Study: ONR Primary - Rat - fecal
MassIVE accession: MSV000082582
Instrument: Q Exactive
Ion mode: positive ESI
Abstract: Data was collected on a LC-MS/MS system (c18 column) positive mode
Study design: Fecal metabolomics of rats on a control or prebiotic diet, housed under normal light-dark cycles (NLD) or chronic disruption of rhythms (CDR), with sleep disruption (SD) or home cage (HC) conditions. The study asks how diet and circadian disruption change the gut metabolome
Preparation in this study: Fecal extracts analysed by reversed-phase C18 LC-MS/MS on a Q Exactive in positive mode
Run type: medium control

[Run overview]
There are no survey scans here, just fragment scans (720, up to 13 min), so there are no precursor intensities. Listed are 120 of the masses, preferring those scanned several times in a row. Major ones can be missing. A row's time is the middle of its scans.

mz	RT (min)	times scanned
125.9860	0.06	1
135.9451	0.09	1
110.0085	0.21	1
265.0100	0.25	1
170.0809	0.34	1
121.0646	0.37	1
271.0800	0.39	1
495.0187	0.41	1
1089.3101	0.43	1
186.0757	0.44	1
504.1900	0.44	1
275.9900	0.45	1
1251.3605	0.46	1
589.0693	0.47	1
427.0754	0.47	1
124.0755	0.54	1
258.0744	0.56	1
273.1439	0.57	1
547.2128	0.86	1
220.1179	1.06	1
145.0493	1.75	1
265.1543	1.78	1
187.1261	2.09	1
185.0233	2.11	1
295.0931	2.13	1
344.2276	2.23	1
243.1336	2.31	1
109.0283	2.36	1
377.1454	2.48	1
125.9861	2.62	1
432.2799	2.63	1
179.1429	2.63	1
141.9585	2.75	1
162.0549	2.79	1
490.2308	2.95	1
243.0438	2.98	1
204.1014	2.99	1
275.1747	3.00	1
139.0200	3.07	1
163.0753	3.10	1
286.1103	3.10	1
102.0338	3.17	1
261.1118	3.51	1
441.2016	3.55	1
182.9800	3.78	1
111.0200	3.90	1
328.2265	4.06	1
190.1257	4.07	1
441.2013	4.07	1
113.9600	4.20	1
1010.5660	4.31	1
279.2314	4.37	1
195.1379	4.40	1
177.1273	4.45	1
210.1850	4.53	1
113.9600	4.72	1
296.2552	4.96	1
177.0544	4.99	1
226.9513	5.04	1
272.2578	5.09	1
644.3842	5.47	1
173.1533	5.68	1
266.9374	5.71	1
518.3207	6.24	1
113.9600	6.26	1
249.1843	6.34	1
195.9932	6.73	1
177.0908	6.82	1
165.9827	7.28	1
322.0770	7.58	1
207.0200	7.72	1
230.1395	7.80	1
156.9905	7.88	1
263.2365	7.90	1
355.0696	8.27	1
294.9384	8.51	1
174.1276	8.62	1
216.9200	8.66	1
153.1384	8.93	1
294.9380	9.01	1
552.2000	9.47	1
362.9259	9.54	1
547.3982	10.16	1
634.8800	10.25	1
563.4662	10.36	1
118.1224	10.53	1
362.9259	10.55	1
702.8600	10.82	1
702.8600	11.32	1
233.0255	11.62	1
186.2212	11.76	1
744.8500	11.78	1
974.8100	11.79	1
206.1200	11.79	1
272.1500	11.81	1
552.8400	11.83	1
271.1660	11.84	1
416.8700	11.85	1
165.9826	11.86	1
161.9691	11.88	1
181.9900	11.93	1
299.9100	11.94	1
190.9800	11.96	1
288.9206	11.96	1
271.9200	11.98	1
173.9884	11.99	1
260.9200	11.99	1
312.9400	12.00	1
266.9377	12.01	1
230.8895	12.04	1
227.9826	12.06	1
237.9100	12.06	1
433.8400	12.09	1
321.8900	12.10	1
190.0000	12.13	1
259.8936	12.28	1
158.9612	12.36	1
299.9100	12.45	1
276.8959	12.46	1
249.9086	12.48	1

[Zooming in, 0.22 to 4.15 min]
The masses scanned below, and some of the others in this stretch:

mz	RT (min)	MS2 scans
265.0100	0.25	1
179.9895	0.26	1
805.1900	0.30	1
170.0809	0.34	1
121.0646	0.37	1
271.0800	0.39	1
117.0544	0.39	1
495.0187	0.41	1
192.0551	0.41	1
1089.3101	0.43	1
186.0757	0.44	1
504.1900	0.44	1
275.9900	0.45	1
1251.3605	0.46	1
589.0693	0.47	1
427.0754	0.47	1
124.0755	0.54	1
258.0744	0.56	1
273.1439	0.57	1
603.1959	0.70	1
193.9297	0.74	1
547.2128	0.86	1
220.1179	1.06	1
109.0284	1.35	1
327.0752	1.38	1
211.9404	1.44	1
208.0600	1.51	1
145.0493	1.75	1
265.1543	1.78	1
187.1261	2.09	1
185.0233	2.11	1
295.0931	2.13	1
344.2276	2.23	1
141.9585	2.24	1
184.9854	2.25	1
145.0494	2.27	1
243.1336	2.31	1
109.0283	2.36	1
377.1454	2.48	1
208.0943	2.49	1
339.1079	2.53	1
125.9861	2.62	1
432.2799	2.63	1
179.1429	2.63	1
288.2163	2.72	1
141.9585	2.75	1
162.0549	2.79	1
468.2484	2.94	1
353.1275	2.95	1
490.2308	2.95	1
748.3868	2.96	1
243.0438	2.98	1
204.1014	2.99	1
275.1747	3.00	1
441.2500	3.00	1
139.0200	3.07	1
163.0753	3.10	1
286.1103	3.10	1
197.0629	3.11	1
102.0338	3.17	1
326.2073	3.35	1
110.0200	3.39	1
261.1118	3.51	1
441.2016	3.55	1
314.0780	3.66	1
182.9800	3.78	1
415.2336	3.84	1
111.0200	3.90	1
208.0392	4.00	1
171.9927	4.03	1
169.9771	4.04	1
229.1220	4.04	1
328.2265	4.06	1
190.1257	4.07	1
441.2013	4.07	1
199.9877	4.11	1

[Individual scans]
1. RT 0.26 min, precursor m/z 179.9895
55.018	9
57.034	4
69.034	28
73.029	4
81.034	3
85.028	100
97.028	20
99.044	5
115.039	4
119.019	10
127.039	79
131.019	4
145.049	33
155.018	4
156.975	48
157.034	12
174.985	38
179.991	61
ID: No confident formula. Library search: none.

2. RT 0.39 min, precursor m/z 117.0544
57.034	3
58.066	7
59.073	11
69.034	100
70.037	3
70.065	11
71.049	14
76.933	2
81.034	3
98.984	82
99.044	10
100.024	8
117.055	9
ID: Mass differences fit H2O to 99.044, CH2O2 to 71.049. No confident formula. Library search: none.

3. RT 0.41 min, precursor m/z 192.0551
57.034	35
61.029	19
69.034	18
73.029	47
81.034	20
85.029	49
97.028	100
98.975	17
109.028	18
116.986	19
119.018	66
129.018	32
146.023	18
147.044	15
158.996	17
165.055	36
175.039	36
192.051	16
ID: No confident formula. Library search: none.

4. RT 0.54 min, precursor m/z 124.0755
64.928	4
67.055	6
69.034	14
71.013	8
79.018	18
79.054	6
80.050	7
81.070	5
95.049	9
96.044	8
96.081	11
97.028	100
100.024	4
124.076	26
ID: Ion formula C7H10NO+; adduct and structure open. May be an in-source fragment.

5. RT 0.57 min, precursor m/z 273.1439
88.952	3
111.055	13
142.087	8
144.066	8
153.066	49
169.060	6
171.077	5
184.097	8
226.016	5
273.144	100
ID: Tentative composition C12H21N2O5+. Another ion of the same compound would help confirm this. (p = 0.58).
Peak assignments:
273.144 C12H21N2O5+ precursor
184.097 C9H14NO3+ (C3H7NO2 lost)
171.077 C7H11N2O3+ (C5H10O2 lost)
169.060 C7H9N2O3+ (C5H12O2 lost)
153.066 C7H9N2O2+ (C5H12O3 lost)
144.066 C6H10NO3+ (C6H11NO2 lost)
142.087 C7H12NO2+ (C5H9NO3 lost)
111.055 C5H7N2O+ (C7H14O4 lost)

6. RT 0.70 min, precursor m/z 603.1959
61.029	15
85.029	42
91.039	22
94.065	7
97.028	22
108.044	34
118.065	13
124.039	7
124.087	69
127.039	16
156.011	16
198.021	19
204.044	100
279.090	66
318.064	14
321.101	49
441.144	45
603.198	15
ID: [M+H]+ of C24H34N4O12S; a weak lead is Cc1cc(C)nc(NS(=O)(=O)c2ccc(NC3OC(CO)C(OC4OC(CO)C(O)C(O)C4O)C(O)C3O)cc2)n1 or something close to it. (p = 0.55). Class: Benzene and substituted derivatives.
Peak assignments:
603.198 C24H35N4O12S+ precursor
441.144 C18H25N4O7S+ (C6H10O5 lost)
318.064 C12H16NO7S+
279.090 C12H15N4O2S+
198.021 C8H8NO3S+
156.011 C6H6NO2S+
127.039 C6H7O3+
124.087 C6H10N3+
124.039 C6H6NO2+
118.065 C8H8N+
108.044 C6H6NO+
97.028 C5H5O2+
94.065 C6H8N+
91.039 C3H7O3+
85.029 C4H5O2+
61.029 C2H5O2+

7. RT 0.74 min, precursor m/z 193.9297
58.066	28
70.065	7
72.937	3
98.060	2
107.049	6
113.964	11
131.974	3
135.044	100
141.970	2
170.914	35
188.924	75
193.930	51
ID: Mass differences fit HPO3 to 113.964. No confident formula. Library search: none.

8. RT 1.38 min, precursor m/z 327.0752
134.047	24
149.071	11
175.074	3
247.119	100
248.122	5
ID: Tentative composition C12H15N4O5S+. (p = 0.68).
Peak assignments:
247.119 C12H15N4O2+ (SO3 lost)
149.071 C8H9N2O+ (C4H6N2O4S lost)
134.047 C7H6N2O+•

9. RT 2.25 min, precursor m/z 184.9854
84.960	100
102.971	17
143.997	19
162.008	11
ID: Reads as inorganic or metal-containing ion. (p = 0.80)

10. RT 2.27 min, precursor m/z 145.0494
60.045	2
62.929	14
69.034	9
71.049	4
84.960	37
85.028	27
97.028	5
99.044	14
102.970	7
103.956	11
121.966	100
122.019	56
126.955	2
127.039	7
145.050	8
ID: Ion formula C6H9O4+; adduct and structure open. Much of the strong signal is not assigned to this ion.

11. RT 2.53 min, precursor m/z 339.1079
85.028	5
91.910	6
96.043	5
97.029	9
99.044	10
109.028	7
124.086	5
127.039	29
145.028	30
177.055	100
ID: [M+H-H2O]+ of C16H20O9; a weak lead is HY-N2723, COc1cc(C=CC(=O)OCC2OC(O)C(O)C(O)C2O)ccc1O or something close to it. (p = 0.50). Class: Cinnamic acids and derivatives.
Ranked candidates for C16H20O9 [M+H-H2O]+:
0.16 HY-N2723, COc1cc(C=CC(=O)OCC2OC(O)C(O)C(O)C2O)ccc1O
0.14 Feruloyl Hexoside, COc1cc(C=CC(=O)OC2OC(CO)C(O)C(O)C2O)ccc1O
0.70 something else
Peak assignments:
177.055 C10H9O3+ (C6H10O5 lost)
145.028 C9H5O2+ (C7H14O6 lost)
127.039 C6H7O3+
109.028 C6H5O2+
99.044 C5H7O2+
97.029 C5H5O2+
85.028 C4H5O2+

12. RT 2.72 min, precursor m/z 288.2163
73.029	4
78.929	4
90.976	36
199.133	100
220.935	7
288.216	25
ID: Tentative composition C15H30NO4+. (p = 0.68). Class: Carboxylic acids and derivatives.
Peak assignments:
288.216 C15H30NO4+ precursor
199.133 C11H19O3+ (C4H11NO lost)
73.029 C3H5O2+

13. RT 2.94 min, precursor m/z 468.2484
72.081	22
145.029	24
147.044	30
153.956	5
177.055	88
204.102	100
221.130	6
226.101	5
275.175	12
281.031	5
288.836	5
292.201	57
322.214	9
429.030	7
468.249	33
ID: [M+H]+ of C26H33N3O5; a weak lead is COc1cc(C=CC(=O)N(CCCCN)CCCNC(=O)C=Cc2ccc(O)cc2)ccc1O or something close to it. (p = 0.53).
Ranked candidates for C26H33N3O5 [M+H]+:
0.24 COc1cc(C=CC(=O)N(CCCCN)CCCNC(=O)C=Cc2ccc(O)cc2)ccc1O
0.08 COc1cc(C=CC(=O)NCCCCNCCCNC(=O)C=Cc2ccc(O)cc2)ccc1O
0.03 COc1cc(C=CC(=O)NCCCCN(CCCN)C(=O)C=Cc2ccc(O)cc2)ccc1O
0.65 something else
Peak assignments:
468.249 C26H34N3O5+ precursor
292.201 C16H26N3O2+ (C10H8O3 lost)
275.175 C16H23N2O2+ (C10H11NO3 lost)
204.102 C12H14NO2+
177.055 C10H9O3+
147.044 C9H7O2+
145.029 C9H5O2+
72.081 C4H10N+

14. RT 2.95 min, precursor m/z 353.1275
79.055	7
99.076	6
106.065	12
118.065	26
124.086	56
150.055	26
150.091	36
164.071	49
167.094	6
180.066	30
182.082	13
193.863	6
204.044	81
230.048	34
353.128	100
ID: C15H21N4O4S+; most likely C15H20N4O4S as [M+H]+. No structure assigned. (p = 0.87). Class: Benzene and substituted derivatives.
Ranked candidates for C15H20N4O4S [M+H]+:
0.48 Cc1cc(C)nc(NS(=O)(=O)c2ccc(NCC(O)CO)cc2)n1
0.19 Cc1cc(NS(=O)(=O)c2ccc(NCC(O)CO)cc2)nc(C)n1
0.33 something else
Peak assignments:
353.128 C15H21N4O4S+ precursor
230.048 C9H12NO4S+ (C6H9N3 lost)
182.082 C9H12NO3+ (C6H9N3OS lost)
180.066 C9H10NO3+ (C6H11N3OS lost)
164.071 C9H10NO2+ (C6H11N3O2S lost)
150.091 C9H12NO+
150.055 C8H8NO2+
124.086 C6H10N3+
118.065 C8H8N+
106.065 C7H8N+
79.055 C6H7+

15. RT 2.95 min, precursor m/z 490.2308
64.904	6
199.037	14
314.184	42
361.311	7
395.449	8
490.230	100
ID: Comes out with scan 13, and the two masses fit one molecule, C26H33N3O5, as [M+H]+ there and [M+Na]+ here. So this ion is probably C26H33N3NaO5+.
Peak assignments:
490.230 C26H33N3NaO5+ precursor
314.184 C16H25N3NaO2+ (C10H8O3 lost)
199.037 C10H8NaO3+

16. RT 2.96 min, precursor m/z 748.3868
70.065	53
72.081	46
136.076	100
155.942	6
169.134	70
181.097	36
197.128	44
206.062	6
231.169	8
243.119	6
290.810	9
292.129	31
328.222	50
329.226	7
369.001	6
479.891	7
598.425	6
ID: [M+H]+ of C35H53N7O11; a weak lead is CC(C)CC(NC(=O)C(NC(=O)C1CCCN1C(=O)C(CCC(=O)O)NC(=O)C(CCC(N)=O)NC(=O)C(N)Cc1ccc(O)cc1)C(C)C)C(=O)O or something close to it. (p = 0.52). Class: Carboxylic acids and derivatives.
Peak assignments:
328.222 C16H30N3O4+
243.119 C7H19N2O7+
197.128 C10H17N2O2+
181.097 C9H13N2O2+
169.134 C9H17N2O+
136.076 C8H10NO+
72.081 C4H10N+
70.065 C4H8N+

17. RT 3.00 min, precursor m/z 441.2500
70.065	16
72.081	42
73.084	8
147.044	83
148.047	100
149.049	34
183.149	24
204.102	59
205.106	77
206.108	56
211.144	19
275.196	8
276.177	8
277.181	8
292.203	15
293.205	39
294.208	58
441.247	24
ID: No confident formula. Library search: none.

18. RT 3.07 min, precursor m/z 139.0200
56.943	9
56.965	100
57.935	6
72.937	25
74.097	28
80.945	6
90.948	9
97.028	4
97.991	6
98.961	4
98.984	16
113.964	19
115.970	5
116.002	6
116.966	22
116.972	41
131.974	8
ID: Reads as inorganic or metal-containing ion. (p = 0.80)

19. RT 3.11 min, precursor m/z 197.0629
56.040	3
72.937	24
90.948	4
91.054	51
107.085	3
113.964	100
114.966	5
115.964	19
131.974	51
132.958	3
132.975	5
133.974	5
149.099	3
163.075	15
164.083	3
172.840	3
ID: Mass differences fit H2S to 163.075. No confident formula. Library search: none.

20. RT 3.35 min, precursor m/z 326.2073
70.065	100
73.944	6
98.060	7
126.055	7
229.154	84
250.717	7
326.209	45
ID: [M+H]+ of C16H27N3O4; a weak lead is Pro-Pro-Ile, CCC(C)C(NC(=O)C1CCCN1C(=O)C1CCCN1)C(=O)O or something close to it. (p = 0.52). Class: Polypeptides.
Ranked candidates for C16H27N3O4 [M+H]+:
0.10 Pro-Pro-Ile, CCC(C)C(NC(=O)C1CCCN1C(=O)C1CCCN1)C(=O)O
0.08 Pro-Pro-Leu, CC(C)CC(NC(=O)C1CCCN1C(=O)C1CCCN1)C(=O)O
0.82 something else
Peak assignments:
326.209 C16H28N3O4+ precursor
229.154 C11H21N2O3+ (C5H7NO lost)
126.055 C6H8NO2+
98.060 C5H8NO+
70.065 C4H8N+

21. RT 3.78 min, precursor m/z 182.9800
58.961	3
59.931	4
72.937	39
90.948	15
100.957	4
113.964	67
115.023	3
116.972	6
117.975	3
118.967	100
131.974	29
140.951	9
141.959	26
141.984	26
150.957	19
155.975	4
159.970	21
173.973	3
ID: Reads as inorganic or metal-containing ion. (p = 0.80)

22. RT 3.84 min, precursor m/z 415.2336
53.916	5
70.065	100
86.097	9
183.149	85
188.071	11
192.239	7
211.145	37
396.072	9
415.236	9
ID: C22H31N4O4+; most likely C22H30N4O4 as [M+H]+. No structure assigned. (p = 0.98).
Ranked candidates for C22H30N4O4 [M+H]+:
0.23 CC(C)CC(NC(=O)C1CCCN1)C(=O)NC(Cc1c[nH]c2ccccc12)C(=O)O
0.10 CCC(C)C(NC(=O)C1CCCN1)C(=O)NC(Cc1c[nH]c2ccccc12)C(=O)O
0.67 something else
Peak assignments:
415.236 C22H31N4O4+ precursor
211.145 C11H19N2O2+
188.071 C11H10NO2+
183.149 C10H19N2O+
86.097 C5H12N+
70.065 C4H8N+

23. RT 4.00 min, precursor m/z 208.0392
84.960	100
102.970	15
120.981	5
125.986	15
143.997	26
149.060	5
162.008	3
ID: Probably not a sample metabolite as such: calcium adduct ion, CaC7H10N3O2+. (p = 0.80)

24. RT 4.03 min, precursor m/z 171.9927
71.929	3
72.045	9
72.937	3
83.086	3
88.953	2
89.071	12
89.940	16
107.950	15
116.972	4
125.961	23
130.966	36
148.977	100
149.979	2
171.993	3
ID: Reads as inorganic or metal-containing ion. (p = 0.80)

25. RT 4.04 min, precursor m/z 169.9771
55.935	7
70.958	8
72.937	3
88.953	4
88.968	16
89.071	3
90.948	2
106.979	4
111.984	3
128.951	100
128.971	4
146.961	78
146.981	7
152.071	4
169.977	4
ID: Reads as inorganic or metal-containing ion. (p = 0.80)

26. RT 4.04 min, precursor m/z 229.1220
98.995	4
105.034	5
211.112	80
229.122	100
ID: C15H17O2+; most likely C15H16O2 as [M+H]+. No structure assigned. (p = 0.85).
Peak assignments:
229.122 C15H17O2+ precursor
211.112 C15H15O+ (H2O lost)
105.034 C7H5O+ (C8H12O lost)

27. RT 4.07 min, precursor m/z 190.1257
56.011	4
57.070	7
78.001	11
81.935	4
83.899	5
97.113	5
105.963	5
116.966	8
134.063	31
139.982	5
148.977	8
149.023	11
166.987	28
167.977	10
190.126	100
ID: Tentative composition C9H20NOS+. A better scan would help confirm this.

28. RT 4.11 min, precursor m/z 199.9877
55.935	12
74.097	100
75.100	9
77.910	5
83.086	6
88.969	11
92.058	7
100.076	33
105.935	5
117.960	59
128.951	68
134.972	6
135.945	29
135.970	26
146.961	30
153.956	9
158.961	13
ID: Reads as inorganic or metal-containing ion. (p = 0.80)

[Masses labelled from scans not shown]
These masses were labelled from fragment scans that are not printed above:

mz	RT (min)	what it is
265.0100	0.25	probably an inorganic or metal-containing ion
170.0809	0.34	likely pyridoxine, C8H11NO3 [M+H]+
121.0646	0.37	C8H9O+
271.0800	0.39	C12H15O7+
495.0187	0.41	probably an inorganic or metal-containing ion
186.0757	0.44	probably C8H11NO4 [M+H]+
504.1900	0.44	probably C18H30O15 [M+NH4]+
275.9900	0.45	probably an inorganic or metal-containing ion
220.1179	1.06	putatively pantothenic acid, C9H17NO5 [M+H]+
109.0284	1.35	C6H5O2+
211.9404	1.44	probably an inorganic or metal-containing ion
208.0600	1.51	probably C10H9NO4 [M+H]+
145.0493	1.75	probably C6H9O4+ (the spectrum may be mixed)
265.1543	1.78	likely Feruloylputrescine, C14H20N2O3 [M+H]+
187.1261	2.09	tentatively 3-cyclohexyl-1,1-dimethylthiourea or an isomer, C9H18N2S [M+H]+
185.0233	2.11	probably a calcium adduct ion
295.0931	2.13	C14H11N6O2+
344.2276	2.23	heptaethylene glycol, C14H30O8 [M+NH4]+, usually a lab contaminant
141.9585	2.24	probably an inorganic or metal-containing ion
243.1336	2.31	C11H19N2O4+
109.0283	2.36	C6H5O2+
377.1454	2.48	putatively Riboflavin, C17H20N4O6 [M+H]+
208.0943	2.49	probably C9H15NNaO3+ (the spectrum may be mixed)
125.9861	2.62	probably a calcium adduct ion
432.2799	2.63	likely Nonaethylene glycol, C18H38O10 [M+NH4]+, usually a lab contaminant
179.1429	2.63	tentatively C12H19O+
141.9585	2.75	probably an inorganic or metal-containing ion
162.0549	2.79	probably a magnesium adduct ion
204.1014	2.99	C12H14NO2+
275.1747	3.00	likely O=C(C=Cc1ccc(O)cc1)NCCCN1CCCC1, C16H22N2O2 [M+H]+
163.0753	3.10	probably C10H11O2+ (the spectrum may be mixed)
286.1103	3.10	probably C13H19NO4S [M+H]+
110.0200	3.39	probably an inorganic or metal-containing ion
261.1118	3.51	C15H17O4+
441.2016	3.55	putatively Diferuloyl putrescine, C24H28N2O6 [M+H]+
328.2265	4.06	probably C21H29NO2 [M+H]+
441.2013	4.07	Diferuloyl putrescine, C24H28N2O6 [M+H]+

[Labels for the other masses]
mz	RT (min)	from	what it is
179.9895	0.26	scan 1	no label
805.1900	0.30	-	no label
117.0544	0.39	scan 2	no label
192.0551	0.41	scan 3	no label
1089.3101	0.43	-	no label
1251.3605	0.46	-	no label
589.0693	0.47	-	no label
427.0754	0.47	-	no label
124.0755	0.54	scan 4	probably C7H10NO+
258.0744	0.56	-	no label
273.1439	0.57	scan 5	tentatively C12H21N2O5+
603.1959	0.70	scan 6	tentatively Cc1cc(C)nc(NS(=O)(=O)c2ccc(NC3OC(CO)C(OC4OC(CO)C(O)C(O)C4O)C(O)C3O)cc2)n1 or an isomer, C24H34N4O12S [M+H]+
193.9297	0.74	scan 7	no label
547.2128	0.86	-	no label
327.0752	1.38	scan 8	tentatively C12H15N4O5S+
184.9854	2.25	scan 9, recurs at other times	probably an inorganic or metal-containing ion (perhaps background, or a peak's tail)
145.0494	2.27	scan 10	probably C6H9O4+ (the spectrum may be mixed)
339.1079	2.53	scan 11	tentatively HY-N2723 or an isomer, C16H20O9 [M+H-H2O]+
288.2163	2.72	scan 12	tentatively C15H30NO4+
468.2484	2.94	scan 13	tentatively COc1cc(C=CC(=O)N(CCCCN)CCCNC(=O)C=Cc2ccc(O)cc2)ccc1O or an isomer, C26H33N3O5 [M+H]+
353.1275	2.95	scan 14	probably C15H20N4O4S [M+H]+
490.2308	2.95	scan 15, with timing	probably [M+Na]+ of the molecule that gives 468.2484 (C26H33N3O5)
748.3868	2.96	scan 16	tentatively CC(C)CC(NC(=O)C(NC(=O)C1CCCN1C(=O)C(CCC(=O)O)NC(=O)C(CCC(N)=O)NC(=O)C(N)Cc1ccc(O)cc1)C(C)C)C(=O)O or an isomer, C35H53N7O11 [M+H]+
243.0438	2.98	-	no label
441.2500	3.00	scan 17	no label
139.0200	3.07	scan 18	probably an inorganic or metal-containing ion
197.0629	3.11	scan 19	no label
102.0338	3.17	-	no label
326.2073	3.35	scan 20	tentatively Pro-Pro-Ile or an isomer, C16H27N3O4 [M+H]+
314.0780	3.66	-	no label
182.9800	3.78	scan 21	probably an inorganic or metal-containing ion
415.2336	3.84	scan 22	probably C22H30N4O4 [M+H]+
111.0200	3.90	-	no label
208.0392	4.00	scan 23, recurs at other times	probably a calcium adduct ion (perhaps background, or a peak's tail)
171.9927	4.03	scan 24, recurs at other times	probably an inorganic or metal-containing ion (perhaps background, or a peak's tail)
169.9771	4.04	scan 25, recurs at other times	probably an inorganic or metal-containing ion (perhaps background, or a peak's tail)
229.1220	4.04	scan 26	probably C15H16O2 [M+H]+
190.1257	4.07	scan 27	tentatively C9H20NOS+
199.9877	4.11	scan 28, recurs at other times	probably an inorganic or metal-containing ion (perhaps background, or a peak's tail)

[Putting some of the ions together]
- At 2.94 min, 2 masses probably come from one molecule, tentatively COc1cc(C=CC(=O)N(CCCCN)CCCNC(=O)C=Cc2ccc(O)cc2)ccc1O or an isomer (C26H33N3O5): 468.2484 [M+H]+ and 490.2308 [M+Na]+.